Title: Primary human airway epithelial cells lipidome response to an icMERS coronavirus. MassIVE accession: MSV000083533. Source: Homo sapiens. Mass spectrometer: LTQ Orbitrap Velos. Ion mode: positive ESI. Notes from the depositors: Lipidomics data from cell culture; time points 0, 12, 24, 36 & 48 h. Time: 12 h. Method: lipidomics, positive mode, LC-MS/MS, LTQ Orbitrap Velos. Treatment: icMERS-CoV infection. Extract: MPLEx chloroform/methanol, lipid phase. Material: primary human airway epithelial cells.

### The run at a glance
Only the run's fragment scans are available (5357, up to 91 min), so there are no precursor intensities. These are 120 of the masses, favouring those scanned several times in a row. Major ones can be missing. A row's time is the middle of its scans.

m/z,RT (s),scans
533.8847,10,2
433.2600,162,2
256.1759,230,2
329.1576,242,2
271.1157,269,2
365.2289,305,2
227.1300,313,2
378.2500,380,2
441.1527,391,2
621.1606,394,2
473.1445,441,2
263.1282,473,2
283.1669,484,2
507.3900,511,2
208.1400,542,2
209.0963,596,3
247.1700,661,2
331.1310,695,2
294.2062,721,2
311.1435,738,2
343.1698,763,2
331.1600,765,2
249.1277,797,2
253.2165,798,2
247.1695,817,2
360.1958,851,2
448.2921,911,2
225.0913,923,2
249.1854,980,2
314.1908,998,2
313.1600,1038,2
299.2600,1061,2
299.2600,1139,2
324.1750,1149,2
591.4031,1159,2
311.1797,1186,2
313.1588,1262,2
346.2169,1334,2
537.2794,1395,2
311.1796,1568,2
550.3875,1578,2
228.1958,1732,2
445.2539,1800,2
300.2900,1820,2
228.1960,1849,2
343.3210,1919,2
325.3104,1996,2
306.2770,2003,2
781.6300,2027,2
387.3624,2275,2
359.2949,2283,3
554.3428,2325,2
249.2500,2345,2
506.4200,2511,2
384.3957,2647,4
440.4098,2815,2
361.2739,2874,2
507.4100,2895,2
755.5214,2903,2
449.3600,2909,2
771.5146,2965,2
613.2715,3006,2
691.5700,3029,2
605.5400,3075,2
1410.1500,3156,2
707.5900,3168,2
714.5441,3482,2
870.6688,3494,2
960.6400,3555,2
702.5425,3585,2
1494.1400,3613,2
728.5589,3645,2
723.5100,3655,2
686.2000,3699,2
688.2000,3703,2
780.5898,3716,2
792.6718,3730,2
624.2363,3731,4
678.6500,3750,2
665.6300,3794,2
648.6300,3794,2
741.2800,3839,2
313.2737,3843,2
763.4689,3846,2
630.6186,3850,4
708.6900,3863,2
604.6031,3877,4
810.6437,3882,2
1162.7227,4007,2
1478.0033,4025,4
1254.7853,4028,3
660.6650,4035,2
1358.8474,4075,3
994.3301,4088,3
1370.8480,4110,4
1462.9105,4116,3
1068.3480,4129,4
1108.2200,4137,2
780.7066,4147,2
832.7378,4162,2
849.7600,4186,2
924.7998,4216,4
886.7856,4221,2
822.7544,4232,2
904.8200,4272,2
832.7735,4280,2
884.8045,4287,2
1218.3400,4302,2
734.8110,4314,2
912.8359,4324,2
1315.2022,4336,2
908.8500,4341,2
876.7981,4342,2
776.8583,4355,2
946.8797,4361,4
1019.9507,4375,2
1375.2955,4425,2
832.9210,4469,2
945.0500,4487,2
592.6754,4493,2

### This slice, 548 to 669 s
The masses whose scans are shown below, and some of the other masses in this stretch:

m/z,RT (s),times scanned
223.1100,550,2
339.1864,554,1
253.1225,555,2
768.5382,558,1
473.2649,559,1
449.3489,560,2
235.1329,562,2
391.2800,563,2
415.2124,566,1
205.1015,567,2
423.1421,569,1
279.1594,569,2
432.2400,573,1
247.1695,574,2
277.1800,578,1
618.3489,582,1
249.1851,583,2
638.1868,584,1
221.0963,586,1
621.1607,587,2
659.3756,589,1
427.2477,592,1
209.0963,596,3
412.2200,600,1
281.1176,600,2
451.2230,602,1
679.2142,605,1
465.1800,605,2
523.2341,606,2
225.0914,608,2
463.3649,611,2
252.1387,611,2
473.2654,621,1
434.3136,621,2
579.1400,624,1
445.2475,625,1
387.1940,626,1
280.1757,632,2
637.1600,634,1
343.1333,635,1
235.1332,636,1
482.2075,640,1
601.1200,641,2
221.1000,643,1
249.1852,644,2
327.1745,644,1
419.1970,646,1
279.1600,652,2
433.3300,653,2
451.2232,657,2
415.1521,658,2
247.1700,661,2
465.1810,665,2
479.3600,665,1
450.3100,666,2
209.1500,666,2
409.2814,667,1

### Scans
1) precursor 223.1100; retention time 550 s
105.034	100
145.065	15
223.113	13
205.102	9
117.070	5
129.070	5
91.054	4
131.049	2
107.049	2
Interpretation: C16H15O+; most likely C16H14O as [M+H]+. No structure assigned. (p = 0.86).
Ranked candidates for C16H14O [M+H]+:
Dypnone, CC(=CC(=O)c1ccccc1)c1ccccc1: 7%
3-(4-methylphenyl)-1-phenylprop-2-en-1-one, Cc1ccc(C=CC(=O)c2ccccc2)cc1: 7%
3-cyclohepta-1,3,6-trien-1-yl-1-phenylprop-2-en-1-one, O=C(C=CC1=CC=CCC=C1)c1ccccc1: 7%
3-cyclohepta-1,4,6-trien-1-yl-1-phenylprop-2-en-1-one, O=C(C=CC1=CCC=CC=C1)c1ccccc1: 3%
not listed: 76%
Peak assignments:
223.113 = precursor
205.102 = C16H13+ loss of H2O
145.065 = C10H9O+ loss of C6H6
129.070 = C10H9+ loss of C6H6O
117.070 = C9H9+
105.034 = C7H5O+
91.054 = C7H7+

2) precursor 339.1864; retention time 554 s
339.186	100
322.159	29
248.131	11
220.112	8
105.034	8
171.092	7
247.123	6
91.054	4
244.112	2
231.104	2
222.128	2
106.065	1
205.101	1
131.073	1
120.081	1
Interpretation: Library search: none. Candidate ion formulas, none certain: C24H23N2+, score 0.64; C16H27N4O2S+, score 0.21; C21H24FN2O+, score 0.13. If right, neutral C24H22N2, [M+H]+. Under C24H23N2+: fragment formulas: 322.159 C24H20N+, 247.123 C17H15N2+, 244.112 C18H14N+, 222.128 C16H16N+, 220.112 C16H14N+, 171.092 C11H11N2+, 91.054 C7H7+. Neutral losses: NH3 to 322.159.

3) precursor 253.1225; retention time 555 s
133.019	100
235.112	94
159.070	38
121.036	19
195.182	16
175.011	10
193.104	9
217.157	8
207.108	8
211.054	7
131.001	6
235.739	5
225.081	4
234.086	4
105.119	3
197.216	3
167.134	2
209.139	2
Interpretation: Composition C17H17O2+; not identified further. This scan alone may not settle the call. Much of the strong signal is not assigned to this ion.

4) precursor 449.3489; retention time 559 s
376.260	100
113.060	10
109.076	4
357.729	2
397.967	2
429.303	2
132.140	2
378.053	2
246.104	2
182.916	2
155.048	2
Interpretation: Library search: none. Candidate ion formulas, none certain: C25H45N4O3+, score 0.23.

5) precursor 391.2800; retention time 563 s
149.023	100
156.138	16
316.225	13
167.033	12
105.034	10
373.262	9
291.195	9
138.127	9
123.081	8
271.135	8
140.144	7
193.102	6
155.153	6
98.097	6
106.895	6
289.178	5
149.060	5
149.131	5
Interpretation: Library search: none. No confident formula. By mass alone: 140.144 C9H18N+, 138.127 C9H16N+, 123.081 C8H11O+, 98.097 C6H12N+.

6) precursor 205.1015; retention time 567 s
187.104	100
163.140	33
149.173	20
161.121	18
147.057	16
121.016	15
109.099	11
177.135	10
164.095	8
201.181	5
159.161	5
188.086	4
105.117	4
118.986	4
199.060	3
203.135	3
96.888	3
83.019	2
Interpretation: Tentative composition C16H13+. Another ion of the same compound would help confirm this. Much of the strong signal is not assigned to this ion.

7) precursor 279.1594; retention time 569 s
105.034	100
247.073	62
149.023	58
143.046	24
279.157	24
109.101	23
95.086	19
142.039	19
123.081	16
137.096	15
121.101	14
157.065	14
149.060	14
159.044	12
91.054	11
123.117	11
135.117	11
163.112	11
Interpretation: Tentative composition C16H23O4+. (p = 0.52).
Peak assignments:
279.157 = precursor
163.112 = C11H15O+
149.060 = C9H9O2+
149.023 = C8H5O3+
137.096 = C9H13O+
135.117 = C10H15+
123.117 = C9H15+
123.081 = C8H11O+
121.101 = C9H13+
109.101 = C8H13+
105.034 = C7H5O+
95.086 = C7H11+
91.054 = C7H7+

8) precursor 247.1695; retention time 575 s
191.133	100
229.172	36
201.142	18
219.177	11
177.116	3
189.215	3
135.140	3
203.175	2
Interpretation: Composition C16H23O2+; not identified further. This scan alone may not settle the call. Much of the strong signal is not assigned to this ion.

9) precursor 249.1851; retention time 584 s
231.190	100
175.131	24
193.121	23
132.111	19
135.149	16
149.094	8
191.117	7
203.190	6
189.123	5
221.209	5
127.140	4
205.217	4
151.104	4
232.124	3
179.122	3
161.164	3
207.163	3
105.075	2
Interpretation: Tentative composition C16H25O2+. This scan alone may not settle the call. Much of the strong signal is not assigned to this ion.

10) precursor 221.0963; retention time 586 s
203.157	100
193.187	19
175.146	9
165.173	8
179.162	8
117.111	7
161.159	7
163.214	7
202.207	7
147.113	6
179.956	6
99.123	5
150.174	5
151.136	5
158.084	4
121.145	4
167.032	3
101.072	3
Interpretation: Tentative composition C16H13O+. This scan alone may not settle the call. Much of the strong signal is not assigned to this ion.

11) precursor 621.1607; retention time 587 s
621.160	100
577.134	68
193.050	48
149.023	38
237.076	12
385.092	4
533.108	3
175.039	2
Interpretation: Tentative composition C32H29O13+. Another ion of the same compound would help confirm this. (p = 0.73).
Peak assignments:
621.160 = precursor
577.134 = C30H25O12+ loss of C2H4O
533.108 = C28H21O11+ loss of C4H8O2
385.092 = C20H17O8+
237.076 = C12H13O5+
193.050 = C10H9O4+
149.023 = C8H5O3+

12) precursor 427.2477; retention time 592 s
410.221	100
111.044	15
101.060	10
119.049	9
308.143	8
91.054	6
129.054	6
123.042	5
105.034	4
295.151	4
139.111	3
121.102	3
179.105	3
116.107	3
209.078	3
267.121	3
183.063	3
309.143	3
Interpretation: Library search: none. No confident formula. Neutral losses: NH3 to 410.221. By mass alone: 91.054 C7H7+.

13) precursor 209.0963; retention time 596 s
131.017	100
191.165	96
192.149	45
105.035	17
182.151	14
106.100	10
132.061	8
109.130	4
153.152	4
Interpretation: Composition C15H13O+; not identified further. This scan alone may not settle the call.

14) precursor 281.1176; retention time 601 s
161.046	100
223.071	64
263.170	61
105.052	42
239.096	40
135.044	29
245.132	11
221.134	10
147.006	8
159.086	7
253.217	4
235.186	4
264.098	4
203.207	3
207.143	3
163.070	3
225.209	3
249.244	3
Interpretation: Composition C18H17O3+; not identified further. This scan alone may not settle the call. Much of the strong signal is not assigned to this ion.

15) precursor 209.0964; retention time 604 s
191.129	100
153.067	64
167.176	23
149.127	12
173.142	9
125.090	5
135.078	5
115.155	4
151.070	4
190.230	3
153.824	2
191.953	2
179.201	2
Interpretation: Composition C15H13O+; not identified further. This scan alone may not settle the call. Much of the strong signal is not assigned to this ion.

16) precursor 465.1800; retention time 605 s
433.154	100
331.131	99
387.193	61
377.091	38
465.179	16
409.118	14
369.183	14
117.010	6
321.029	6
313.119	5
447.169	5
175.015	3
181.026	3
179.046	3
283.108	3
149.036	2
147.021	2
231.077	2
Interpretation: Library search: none. No confident formula. Neutral losses: CH4O to 433.154, C4H8 to 409.118.

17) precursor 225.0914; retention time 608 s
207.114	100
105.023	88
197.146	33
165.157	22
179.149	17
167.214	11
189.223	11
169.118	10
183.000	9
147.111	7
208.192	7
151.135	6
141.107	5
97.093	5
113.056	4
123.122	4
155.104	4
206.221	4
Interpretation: Composition C15H13O2+; not identified further. This scan alone may not settle the call. Much of the strong signal is not assigned to this ion.

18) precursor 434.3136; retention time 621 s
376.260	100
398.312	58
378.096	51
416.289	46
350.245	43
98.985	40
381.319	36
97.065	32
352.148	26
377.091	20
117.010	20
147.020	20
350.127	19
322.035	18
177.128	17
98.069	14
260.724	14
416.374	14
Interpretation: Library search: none. No confident formula. By mass alone: 97.065 C6H9O+.

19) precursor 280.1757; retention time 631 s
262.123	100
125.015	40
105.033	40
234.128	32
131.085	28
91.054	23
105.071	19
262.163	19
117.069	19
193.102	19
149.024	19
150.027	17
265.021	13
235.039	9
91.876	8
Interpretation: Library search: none. No confident formula. By mass alone: 105.071 C8H9+.

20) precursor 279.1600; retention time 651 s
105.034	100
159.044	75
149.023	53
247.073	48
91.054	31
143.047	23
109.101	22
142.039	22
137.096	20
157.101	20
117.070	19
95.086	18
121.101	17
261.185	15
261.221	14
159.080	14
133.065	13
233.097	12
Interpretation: Tentative composition C16H23O4+. (p = 0.52).
Peak assignments:
159.080 = C11H11O+
157.101 = C12H13+
149.023 = C8H5O3+
137.096 = C9H13O+
133.065 = C9H9O+
121.101 = C9H13+
117.070 = C9H9+
109.101 = C8H13+
105.034 = C7H5O+
95.086 = C7H11+
91.054 = C7H7+

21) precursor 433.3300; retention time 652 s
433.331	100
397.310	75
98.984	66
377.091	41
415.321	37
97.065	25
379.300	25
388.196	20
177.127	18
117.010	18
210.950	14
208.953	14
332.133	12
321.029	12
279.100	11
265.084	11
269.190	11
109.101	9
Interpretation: Tentative composition C27H45O4+.

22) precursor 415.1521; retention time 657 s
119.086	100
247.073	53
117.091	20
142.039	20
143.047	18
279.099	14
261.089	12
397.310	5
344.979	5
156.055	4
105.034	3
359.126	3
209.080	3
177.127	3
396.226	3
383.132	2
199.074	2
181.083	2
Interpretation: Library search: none. Candidate ion formulas, none certain: C19H28O8P+, score 0.58; C24H24NaO5+, score 0.16. If right, neutral C19H27O8P, [M+H]+. Under C19H28O8P+: fragments: 279.099 C11H20O6P+, 261.089 C11H18O5P+, 247.073 C10H16O5P+, 143.047 C3H12O4P+, 119.086 C9H11+, 117.091 C6H13O2+.

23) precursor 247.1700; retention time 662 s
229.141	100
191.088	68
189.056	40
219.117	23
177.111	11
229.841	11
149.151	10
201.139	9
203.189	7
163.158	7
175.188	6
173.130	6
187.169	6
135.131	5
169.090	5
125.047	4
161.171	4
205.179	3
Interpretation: Composition C16H23O2+; not identified further. This scan alone may not settle the call. Much of the strong signal is not assigned to this ion.

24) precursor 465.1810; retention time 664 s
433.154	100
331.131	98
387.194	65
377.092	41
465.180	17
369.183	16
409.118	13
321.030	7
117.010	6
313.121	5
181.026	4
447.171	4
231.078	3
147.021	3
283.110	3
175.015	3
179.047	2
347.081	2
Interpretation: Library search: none. Candidate ion formulas, none certain: C20H35O8P2+, score 0.48. Neutral losses: CH4O to 433.154, C4H8 to 409.118.

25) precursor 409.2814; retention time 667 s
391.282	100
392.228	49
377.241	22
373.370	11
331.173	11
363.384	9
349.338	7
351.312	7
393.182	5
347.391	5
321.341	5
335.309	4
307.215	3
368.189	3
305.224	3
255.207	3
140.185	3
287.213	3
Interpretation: Tentative composition C21H37N4O4+. This scan alone may not settle the call.

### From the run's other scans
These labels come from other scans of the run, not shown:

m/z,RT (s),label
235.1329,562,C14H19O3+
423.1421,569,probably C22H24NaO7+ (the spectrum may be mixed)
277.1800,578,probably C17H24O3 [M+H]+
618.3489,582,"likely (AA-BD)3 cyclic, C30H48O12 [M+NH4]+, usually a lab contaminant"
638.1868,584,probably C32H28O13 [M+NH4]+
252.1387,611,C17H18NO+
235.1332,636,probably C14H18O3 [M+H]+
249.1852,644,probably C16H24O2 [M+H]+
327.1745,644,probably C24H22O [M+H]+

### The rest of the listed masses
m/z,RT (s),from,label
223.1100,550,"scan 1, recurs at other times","probably C16H14O [M+H]+ (perhaps background, or a peak's tail)"
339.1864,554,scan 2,unlabelled
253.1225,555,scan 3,probably C17H17O2+ (the spectrum may be mixed)
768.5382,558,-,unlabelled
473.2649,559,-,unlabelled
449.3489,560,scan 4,unlabelled
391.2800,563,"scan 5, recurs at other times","unlabelled (perhaps background, or a peak's tail)"
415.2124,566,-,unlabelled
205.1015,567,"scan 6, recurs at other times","tentatively C16H13+ (the spectrum may be mixed) (perhaps background, or a peak's tail)"
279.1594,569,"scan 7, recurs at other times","tentatively C16H23O4+ (perhaps background, or a peak's tail)"
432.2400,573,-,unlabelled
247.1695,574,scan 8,probably C16H23O2+ (the spectrum may be mixed)
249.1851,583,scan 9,tentatively C16H25O2+ (the spectrum may be mixed)
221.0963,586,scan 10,tentatively C16H13O+ (the spectrum may be mixed)
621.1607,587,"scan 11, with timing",probably [M+H]+ of the molecule that gives 638.1868 (C32H28O13)
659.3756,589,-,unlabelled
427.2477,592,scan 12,unlabelled
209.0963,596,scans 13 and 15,probably C15H13O+
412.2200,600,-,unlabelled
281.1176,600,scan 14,probably C18H17O3+ (the spectrum may be mixed)
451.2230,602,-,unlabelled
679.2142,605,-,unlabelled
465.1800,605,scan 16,unlabelled
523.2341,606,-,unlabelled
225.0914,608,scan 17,probably C15H13O2+ (the spectrum may be mixed)
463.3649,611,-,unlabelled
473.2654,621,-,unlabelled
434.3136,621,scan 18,unlabelled
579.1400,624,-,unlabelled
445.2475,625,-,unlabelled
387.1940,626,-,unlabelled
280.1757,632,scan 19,unlabelled
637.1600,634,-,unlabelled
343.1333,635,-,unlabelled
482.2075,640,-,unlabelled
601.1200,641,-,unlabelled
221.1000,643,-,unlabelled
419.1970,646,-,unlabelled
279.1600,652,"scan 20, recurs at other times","tentatively C16H23O4+ (perhaps background, or a peak's tail)"
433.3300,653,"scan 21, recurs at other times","tentatively C27H45O4+ (perhaps background, or a peak's tail)"
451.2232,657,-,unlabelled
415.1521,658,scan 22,unlabelled
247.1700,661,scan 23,probably C16H23O2+ (the spectrum may be mixed)
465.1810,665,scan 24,unlabelled
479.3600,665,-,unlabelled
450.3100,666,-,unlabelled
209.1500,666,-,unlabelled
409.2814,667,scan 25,tentatively C21H37N4O4+

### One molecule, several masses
- At 584 s, 2 masses probably come from one molecule, C32H28O13: 638.1868 [M+NH4]+ and 621.1607 [M+H]+.